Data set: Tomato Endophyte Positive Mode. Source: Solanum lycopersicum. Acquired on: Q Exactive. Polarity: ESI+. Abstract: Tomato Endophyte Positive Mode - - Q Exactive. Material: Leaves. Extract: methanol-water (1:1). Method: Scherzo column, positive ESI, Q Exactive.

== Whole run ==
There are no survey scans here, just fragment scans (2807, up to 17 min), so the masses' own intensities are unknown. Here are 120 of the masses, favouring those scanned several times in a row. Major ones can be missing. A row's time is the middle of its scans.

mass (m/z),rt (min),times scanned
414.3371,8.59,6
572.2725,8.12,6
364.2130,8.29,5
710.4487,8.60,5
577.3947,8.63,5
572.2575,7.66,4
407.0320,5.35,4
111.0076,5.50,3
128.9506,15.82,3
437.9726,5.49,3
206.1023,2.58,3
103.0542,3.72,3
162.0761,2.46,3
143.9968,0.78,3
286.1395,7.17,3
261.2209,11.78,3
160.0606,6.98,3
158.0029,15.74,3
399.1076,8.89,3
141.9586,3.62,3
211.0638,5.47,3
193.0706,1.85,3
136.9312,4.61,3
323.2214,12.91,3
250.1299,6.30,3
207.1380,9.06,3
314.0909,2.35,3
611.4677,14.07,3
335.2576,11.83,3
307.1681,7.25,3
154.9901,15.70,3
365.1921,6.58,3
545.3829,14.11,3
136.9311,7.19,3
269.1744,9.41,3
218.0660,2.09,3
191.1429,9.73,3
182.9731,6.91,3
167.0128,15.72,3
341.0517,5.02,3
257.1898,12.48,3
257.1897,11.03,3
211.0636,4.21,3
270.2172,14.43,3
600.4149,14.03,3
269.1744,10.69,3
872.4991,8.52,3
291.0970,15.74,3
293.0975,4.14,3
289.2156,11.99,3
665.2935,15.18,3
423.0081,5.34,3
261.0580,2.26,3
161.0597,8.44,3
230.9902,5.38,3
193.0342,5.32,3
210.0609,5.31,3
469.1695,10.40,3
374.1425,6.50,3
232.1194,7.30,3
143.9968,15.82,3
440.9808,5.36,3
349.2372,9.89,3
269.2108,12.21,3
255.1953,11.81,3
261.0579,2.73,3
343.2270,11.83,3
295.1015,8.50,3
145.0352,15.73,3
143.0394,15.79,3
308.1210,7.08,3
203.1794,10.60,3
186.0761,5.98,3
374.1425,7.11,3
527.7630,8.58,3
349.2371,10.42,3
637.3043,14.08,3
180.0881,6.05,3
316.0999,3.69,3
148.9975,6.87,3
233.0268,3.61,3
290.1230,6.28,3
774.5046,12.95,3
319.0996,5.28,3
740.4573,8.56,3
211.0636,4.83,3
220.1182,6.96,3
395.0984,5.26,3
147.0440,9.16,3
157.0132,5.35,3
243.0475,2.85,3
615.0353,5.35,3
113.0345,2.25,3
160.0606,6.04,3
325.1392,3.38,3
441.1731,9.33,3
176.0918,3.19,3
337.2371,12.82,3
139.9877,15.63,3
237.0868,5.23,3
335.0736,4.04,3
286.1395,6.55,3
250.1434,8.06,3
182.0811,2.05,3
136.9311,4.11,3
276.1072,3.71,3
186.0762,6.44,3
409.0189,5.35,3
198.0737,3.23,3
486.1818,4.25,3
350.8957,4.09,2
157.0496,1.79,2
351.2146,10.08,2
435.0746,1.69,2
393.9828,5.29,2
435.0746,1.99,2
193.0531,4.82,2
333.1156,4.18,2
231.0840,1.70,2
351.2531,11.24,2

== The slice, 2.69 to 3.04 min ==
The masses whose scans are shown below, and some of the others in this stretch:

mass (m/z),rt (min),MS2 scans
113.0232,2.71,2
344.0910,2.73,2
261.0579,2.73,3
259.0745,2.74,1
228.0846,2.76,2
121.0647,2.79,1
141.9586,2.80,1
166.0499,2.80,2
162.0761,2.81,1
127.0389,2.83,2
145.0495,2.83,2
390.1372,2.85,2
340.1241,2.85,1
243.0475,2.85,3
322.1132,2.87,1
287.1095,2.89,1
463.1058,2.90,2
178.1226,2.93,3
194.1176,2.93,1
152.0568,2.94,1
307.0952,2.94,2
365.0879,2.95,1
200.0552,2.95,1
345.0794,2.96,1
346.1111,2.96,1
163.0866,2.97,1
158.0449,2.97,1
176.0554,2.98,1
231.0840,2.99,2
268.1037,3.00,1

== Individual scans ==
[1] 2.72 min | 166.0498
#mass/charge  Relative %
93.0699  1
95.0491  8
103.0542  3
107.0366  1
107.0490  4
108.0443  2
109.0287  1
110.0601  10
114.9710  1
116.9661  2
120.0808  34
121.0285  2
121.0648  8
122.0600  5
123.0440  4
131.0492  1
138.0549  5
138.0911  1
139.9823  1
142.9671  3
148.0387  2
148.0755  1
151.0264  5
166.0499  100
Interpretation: Likely formula C8H7NO3 ([M+H]+, ion C8H8NO3+). (p = 0.85).
Ranked candidates for C8H7NO3 [M+H]+: Coixol, COc1ccc2nc(O)oc2c1 (0.44); 5-methoxy-3H-1,3-benzoxazol-2-one, COc1ccc2oc(=O)[nH]c2c1 (0.11); other (0.45)
Annotated peaks: m/z 95.0491 C6H7O+ (C2HNO2 lost); m/z 107.0490 C7H7O+ (CHNO2 lost); m/z 108.0443 C6H6NO+ (C2H2O2 lost); m/z 110.0601 C6H8NO+ (C2O2 lost); m/z 121.0285 C7H5O2+ (CH3NO lost); m/z 122.0600 C7H8NO+ (CO2 lost); m/z 123.0440 C7H7O2+ (HNCO lost); m/z 138.0549 C7H8NO2+ (CO lost); m/z 148.0387 C8H6NO2+ (H2O lost); m/z 151.0264 C7H5NO3+•; m/z 166.0499 C8H8NO3+ (precursor)

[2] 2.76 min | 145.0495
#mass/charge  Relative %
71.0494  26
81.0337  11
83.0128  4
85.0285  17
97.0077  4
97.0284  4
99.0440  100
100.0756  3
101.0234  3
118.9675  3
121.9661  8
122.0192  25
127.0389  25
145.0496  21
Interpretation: Composition C6H9O4+; not identified further. (p = 1.00).
Annotated peaks: m/z 71.0494 C4H7O+ (C2H2O3 lost); m/z 81.0337 C5H5O+ (CH2O2 + H2O lost); m/z 83.0128 C4H3O2+ (C2H6O2 lost); m/z 85.0285 C4H5O2+ (C2H4O2 lost); m/z 99.0440 C5H7O2+ (CH2O2 lost); m/z 127.0389 C6H7O3+ (H2O lost); m/z 145.0496 C6H9O4+ (precursor)

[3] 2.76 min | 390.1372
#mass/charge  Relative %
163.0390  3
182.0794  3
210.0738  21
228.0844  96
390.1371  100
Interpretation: Likely formula C14H25NO10 ([M+Na]+, ion C14H25NNaO10+). (p = 0.97).
Annotated peaks: m/z 210.0738 C8H13NNaO4+; m/z 228.0844 C8H15NNaO5+; m/z 390.1371 C14H25NNaO10+ (precursor)

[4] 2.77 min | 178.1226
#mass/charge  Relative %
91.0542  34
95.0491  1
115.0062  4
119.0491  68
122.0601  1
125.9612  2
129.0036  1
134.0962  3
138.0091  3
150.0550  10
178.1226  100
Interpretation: Composition C11H16NO+; not identified further. (p = 1.00).
Ranked candidates for C11H16NO [M]+: [(E)-2-(4-hydroxyphenyl)ethenyl]-trimethylazanium, C[N+](C)(C)C=Cc1ccc(O)cc1 (0.12); trimethyl(phenacyl)azanium, C[N+](C)(C)CC(=O)c1ccccc1 (0.10); trimethyl-(4-methylbenzoyl)azanium, Cc1ccc(C(=O)[N+](C)(C)C)cc1 (0.06); (2-formylphenyl)methyl-trimethylazanium, C[N+](C)(C)Cc1ccccc1C=O (0.05); other (0.67)
Annotated peaks: m/z 91.0542 C7H7+ (C4H9NO lost); m/z 119.0491 C8H7O+ (C3H9N lost); m/z 134.0962 C9H12N+ (C2H4O lost); m/z 178.1226 C11H16NO+ (precursor)

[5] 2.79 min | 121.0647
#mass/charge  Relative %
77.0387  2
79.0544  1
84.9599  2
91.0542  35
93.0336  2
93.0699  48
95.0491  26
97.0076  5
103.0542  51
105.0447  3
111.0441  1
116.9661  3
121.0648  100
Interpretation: Composition C8H9O+; not identified further. (p = 1.00).
Annotated peaks: m/z 91.0542 C7H7+ (CH2O lost); m/z 93.0699 C7H9+ (CO lost); m/z 95.0491 C6H7O+ (C2H2 lost); m/z 103.0542 C8H7+ (H2O lost); m/z 121.0648 C8H9O+ (precursor)

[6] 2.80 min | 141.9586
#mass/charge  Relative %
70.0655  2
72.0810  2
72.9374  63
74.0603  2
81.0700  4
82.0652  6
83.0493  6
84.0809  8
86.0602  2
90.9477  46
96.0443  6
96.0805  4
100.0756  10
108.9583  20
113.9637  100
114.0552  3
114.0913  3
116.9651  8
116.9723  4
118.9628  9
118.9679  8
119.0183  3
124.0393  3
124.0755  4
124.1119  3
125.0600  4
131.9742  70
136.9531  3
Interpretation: Likely inorganic or metal-containing ion. (p = 0.80)

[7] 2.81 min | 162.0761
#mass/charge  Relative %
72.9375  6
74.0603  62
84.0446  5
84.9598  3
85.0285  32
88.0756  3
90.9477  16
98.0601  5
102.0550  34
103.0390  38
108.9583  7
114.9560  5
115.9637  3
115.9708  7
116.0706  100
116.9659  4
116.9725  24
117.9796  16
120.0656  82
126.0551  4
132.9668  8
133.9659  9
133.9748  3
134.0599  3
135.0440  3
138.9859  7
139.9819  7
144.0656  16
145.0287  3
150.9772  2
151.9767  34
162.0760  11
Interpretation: Likely formula C6H11NO4 ([M+H]+, ion C6H12NO4+). (p = 0.96).
Annotated peaks: m/z 74.0603 C3H8NO+ (C3H4O3 lost); m/z 84.0446 C4H6NO+ (C2H6O3 lost); m/z 85.0285 C4H5O2+ (C2H7NO2 lost); m/z 98.0601 C5H8NO+ (CH2O2 + H2O lost); m/z 102.0550 C4H8NO2+ (C2H4O2 lost); m/z 103.0390 C4H7O3+ (C2H5NO lost); m/z 116.0706 C5H10NO2+ (CH2O2 lost); m/z 120.0656 C4H10NO3+ (C2H2O lost); m/z 126.0551 C6H8NO2+ (2 H2O lost); m/z 144.0656 C6H10NO3+ (H2O lost); m/z 162.0760 C6H12NO4+ (precursor)

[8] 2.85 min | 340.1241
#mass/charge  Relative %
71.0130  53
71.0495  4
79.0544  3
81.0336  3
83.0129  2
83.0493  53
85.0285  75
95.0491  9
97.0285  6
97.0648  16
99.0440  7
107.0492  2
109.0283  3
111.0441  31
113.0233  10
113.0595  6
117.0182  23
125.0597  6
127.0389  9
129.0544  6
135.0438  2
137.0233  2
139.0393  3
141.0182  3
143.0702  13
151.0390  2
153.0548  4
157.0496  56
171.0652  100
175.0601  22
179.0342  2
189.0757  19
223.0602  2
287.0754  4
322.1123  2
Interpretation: Likely formula C12H18O10 ([M+NH4]+, ion C12H22NO10+). (p = 0.76).
Ranked candidates for C12H18O10 [M+NH4]+: Lepidimoic acid, CC1OC(O)C(OC2OC(C(=O)O)=CC(O)C2O)C(O)C1O (0.17); CC(O)C(O)C(O)C(C=O)OC1OC(C(=O)O)=CC(O)C1O (0.03); other (0.80)
Annotated peaks: m/z 71.0130 C3H3O2+; m/z 83.0493 C5H7O+; m/z 85.0285 C4H5O2+; m/z 95.0491 C6H7O+; m/z 97.0285 C5H5O2+; m/z 97.0648 C6H9O+; m/z 99.0440 C5H7O2+; m/z 111.0441 C6H7O2+; m/z 113.0233 C5H5O3+; m/z 113.0595 C6H9O2+; m/z 117.0182 C4H5O4+; m/z 125.0597 C7H9O2+; m/z 127.0389 C6H7O3+; m/z 129.0544 C6H9O3+; m/z 143.0702 C7H11O3+; m/z 157.0496 C7H9O4+; m/z 171.0652 C8H11O4+; m/z 175.0601 C7H11O5+; m/z 189.0757 C8H13O5+

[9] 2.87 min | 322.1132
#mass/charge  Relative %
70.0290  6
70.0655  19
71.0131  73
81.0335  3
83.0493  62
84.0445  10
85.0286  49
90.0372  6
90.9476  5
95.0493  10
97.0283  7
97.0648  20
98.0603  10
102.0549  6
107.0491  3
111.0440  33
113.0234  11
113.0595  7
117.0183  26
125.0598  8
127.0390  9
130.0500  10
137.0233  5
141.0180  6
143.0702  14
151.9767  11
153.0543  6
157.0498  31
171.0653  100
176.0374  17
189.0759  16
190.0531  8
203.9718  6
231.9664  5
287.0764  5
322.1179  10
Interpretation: Composition C12H20NO9+; not identified further. (p = 0.97).
Annotated peaks: m/z 71.0131 C3H3O2+; m/z 83.0493 C5H7O+; m/z 85.0286 C4H5O2+; m/z 95.0493 C6H7O+; m/z 97.0283 C5H5O2+; m/z 97.0648 C6H9O+; m/z 111.0440 C6H7O2+; m/z 113.0234 C5H5O3+; m/z 113.0595 C6H9O2+; m/z 117.0183 C4H5O4+; m/z 125.0598 C7H9O2+; m/z 127.0390 C6H7O3+; m/z 137.0233 C7H5O3+; m/z 141.0180 C6H5O4+; m/z 143.0702 C7H11O3+; m/z 153.0543 C8H9O3+; m/z 157.0498 C7H9O4+; m/z 171.0653 C8H11O4+; m/z 189.0759 C8H13O5+; m/z 287.0764 C12H15O8+ (H2O + NH3 lost)

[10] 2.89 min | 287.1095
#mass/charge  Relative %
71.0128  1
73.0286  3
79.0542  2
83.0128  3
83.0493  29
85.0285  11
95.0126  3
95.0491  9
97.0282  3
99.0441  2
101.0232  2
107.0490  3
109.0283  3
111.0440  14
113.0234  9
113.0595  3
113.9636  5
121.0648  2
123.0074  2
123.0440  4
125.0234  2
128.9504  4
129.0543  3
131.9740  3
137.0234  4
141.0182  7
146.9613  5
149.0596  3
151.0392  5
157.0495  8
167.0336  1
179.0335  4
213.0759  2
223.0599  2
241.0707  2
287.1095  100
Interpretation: Low-mass fragments fit 123.0440 C7H7O2+, 121.0648 C8H9O+, 113.0595 C6H9O2+, 111.0440 C6H7O2+, 109.0283 C6H5O2+, 107.0490 C7H7O+, 101.0232 C4H5O3+, 99.0441 C5H7O2+, 97.0282 C5H5O2+, 95.0491 C6H7O+, 95.0126 C5H3O2+, 85.0285 C4H5O2+, 83.0493 C5H7O+, 83.0128 C4H3O2+, 79.0542 C6H7+, 73.0286 C3H5O2+. Tentative formulas, best first: C11H20NaO7+ 0.09.

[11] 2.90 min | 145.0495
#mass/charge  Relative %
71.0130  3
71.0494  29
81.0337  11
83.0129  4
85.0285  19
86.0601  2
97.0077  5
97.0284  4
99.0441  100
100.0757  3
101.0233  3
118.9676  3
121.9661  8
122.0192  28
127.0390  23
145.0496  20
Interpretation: Composition C6H9O4+; not identified further. (p = 1.00).
Annotated peaks: m/z 71.0494 C4H7O+ (C2H2O3 lost); m/z 81.0337 C5H5O+ (CH2O2 + H2O lost); m/z 83.0129 C4H3O2+ (C2H6O2 lost); m/z 85.0285 C4H5O2+ (C2H4O2 lost); m/z 97.0284 C5H5O2+ (CH4O2 lost); m/z 99.0441 C5H7O2+ (CH2O2 lost); m/z 127.0390 C6H7O3+ (H2O lost); m/z 145.0496 C6H9O4+ (precursor)

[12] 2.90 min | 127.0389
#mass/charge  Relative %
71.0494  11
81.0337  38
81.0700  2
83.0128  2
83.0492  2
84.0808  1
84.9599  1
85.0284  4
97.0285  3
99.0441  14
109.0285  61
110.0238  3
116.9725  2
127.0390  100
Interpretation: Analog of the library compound (Cc1cc(O)c(C)o1); mass difference +13.9793, +O -H2. Ion C6H7O3+, neutral C6H6O3. Likely change: CH2 oxidized to a carbonyl. Treat the relationship as a lead only.
Annotated peaks: m/z 71.0494 C4H7O+ (C2O2 lost); m/z 81.0337 C5H5O+ (CH2O2 lost); m/z 83.0128 C4H3O2+ (C2H4O lost); m/z 85.0284 C4H5O2+ (C2H2O lost); m/z 99.0441 C5H7O2+ (CO lost); m/z 109.0285 C6H5O2+ (H2O lost); m/z 127.0390 C6H7O3+ (precursor)

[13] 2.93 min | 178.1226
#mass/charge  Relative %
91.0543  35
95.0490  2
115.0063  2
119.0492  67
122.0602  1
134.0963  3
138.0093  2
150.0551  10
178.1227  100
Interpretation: Composition C11H16NO+; not identified further. (p = 1.00).
Ranked candidates for C11H16NO [M]+: [(E)-2-(4-hydroxyphenyl)ethenyl]-trimethylazanium, C[N+](C)(C)C=Cc1ccc(O)cc1 (0.12); trimethyl(phenacyl)azanium, C[N+](C)(C)CC(=O)c1ccccc1 (0.10); trimethyl-(4-methylbenzoyl)azanium, Cc1ccc(C(=O)[N+](C)(C)C)cc1 (0.06); (2-formylphenyl)methyl-trimethylazanium, C[N+](C)(C)Cc1ccccc1C=O (0.05); other (0.67)
Annotated peaks: m/z 91.0543 C7H7+ (C4H9NO lost); m/z 119.0492 C8H7O+ (C3H9N lost); m/z 134.0963 C9H12N+ (C2H4O lost); m/z 178.1227 C11H16NO+ (precursor)

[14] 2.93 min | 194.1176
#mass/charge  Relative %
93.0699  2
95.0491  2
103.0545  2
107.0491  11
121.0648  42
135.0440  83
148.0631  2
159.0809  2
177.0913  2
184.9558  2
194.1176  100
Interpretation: Composition C11H16NO2+; not identified further. (p = 0.99).
Annotated peaks: m/z 107.0491 C7H7O+ (C4H9NO lost); m/z 121.0648 C8H9O+ (C3H7NO lost); m/z 135.0440 C8H7O2+ (C3H9N lost); m/z 194.1176 C11H16NO2+ (precursor)

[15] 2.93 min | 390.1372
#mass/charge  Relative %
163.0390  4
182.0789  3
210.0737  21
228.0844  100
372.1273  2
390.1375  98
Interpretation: Likely formula C14H25NO10 ([M+Na]+, ion C14H25NNaO10+). (p = 0.97).
Annotated peaks: m/z 163.0390 C9H7O3+; m/z 210.0737 C8H13NNaO4+; m/z 228.0844 C8H15NNaO5+; m/z 390.1375 C14H25NNaO10+ (precursor)

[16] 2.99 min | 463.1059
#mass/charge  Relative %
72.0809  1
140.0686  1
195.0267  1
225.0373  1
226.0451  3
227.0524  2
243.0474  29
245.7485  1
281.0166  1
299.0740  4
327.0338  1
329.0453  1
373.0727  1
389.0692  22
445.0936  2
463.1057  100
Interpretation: Ion formula probably C16H24NaO14+. (p = 0.81).
Annotated peaks: m/z 227.0524 C8H12NaO6+; m/z 243.0474 C8H12NaO7+; m/z 299.0740 C11H16NaO8+; m/z 389.0692 C13H18NaO12+ (C3H6O2 lost); m/z 445.0936 C16H22NaO13+ (H2O lost); m/z 463.1057 C16H24NaO14+ (precursor)

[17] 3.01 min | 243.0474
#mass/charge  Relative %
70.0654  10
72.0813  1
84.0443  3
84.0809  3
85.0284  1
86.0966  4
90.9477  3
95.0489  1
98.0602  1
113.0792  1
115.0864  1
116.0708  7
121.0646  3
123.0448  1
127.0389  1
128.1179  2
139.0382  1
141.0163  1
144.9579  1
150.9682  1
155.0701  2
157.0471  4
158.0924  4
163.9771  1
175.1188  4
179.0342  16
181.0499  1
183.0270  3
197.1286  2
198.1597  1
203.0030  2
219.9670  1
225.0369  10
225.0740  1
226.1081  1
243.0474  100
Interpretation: Mass differences fit H2O to 225.0369, C2H4O2 to 183.0270, C3H2O3 to 157.0471. Low-mass fragments fit 127.0389 C6H7O3+, 85.0284 C4H5O2+, 84.0443 C4H6NO+. Commonly read as 84.0443 (glutamate or glutamine fragment), though other structures fit.

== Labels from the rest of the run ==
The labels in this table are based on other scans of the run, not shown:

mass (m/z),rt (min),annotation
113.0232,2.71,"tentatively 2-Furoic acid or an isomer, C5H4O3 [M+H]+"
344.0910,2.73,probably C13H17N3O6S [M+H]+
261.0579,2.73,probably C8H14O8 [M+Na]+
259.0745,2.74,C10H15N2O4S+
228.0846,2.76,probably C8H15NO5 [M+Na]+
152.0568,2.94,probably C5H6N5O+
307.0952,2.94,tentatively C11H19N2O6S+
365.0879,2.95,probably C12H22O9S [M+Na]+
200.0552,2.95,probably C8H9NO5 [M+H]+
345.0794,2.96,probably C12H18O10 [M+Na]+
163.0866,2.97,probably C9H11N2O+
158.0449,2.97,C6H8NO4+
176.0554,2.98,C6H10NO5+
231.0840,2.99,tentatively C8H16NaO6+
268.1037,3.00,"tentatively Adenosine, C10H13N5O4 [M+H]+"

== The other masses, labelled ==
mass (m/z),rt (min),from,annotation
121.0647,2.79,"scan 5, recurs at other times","C8H9O+ (perhaps background, or a peak's tail)"
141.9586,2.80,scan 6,probably an inorganic or metal-containing ion
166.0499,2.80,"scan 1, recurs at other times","probably C8H7NO3 [M+H]+ (perhaps background, or a peak's tail)"
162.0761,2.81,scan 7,probably C6H11NO4 [M+H]+
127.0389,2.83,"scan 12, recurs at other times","C6H7O3+ (perhaps background, or a peak's tail)"
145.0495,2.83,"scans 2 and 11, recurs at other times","C6H9O4+ (perhaps background, or a peak's tail)"
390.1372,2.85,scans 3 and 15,probably C14H25NO10 [M+Na]+
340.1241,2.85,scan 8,probably C12H18O10 [M+NH4]+
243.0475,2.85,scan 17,unlabelled
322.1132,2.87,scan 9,C12H20NO9+
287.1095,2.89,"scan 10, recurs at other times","unlabelled (perhaps background, or a peak's tail)"
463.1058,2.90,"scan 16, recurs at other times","tentatively C16H24NaO14+ (perhaps background, or a peak's tail)"
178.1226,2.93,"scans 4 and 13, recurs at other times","C11H16NO+ (perhaps background, or a peak's tail)"
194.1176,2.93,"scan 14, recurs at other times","C11H16NO2+ (perhaps background, or a peak's tail)"
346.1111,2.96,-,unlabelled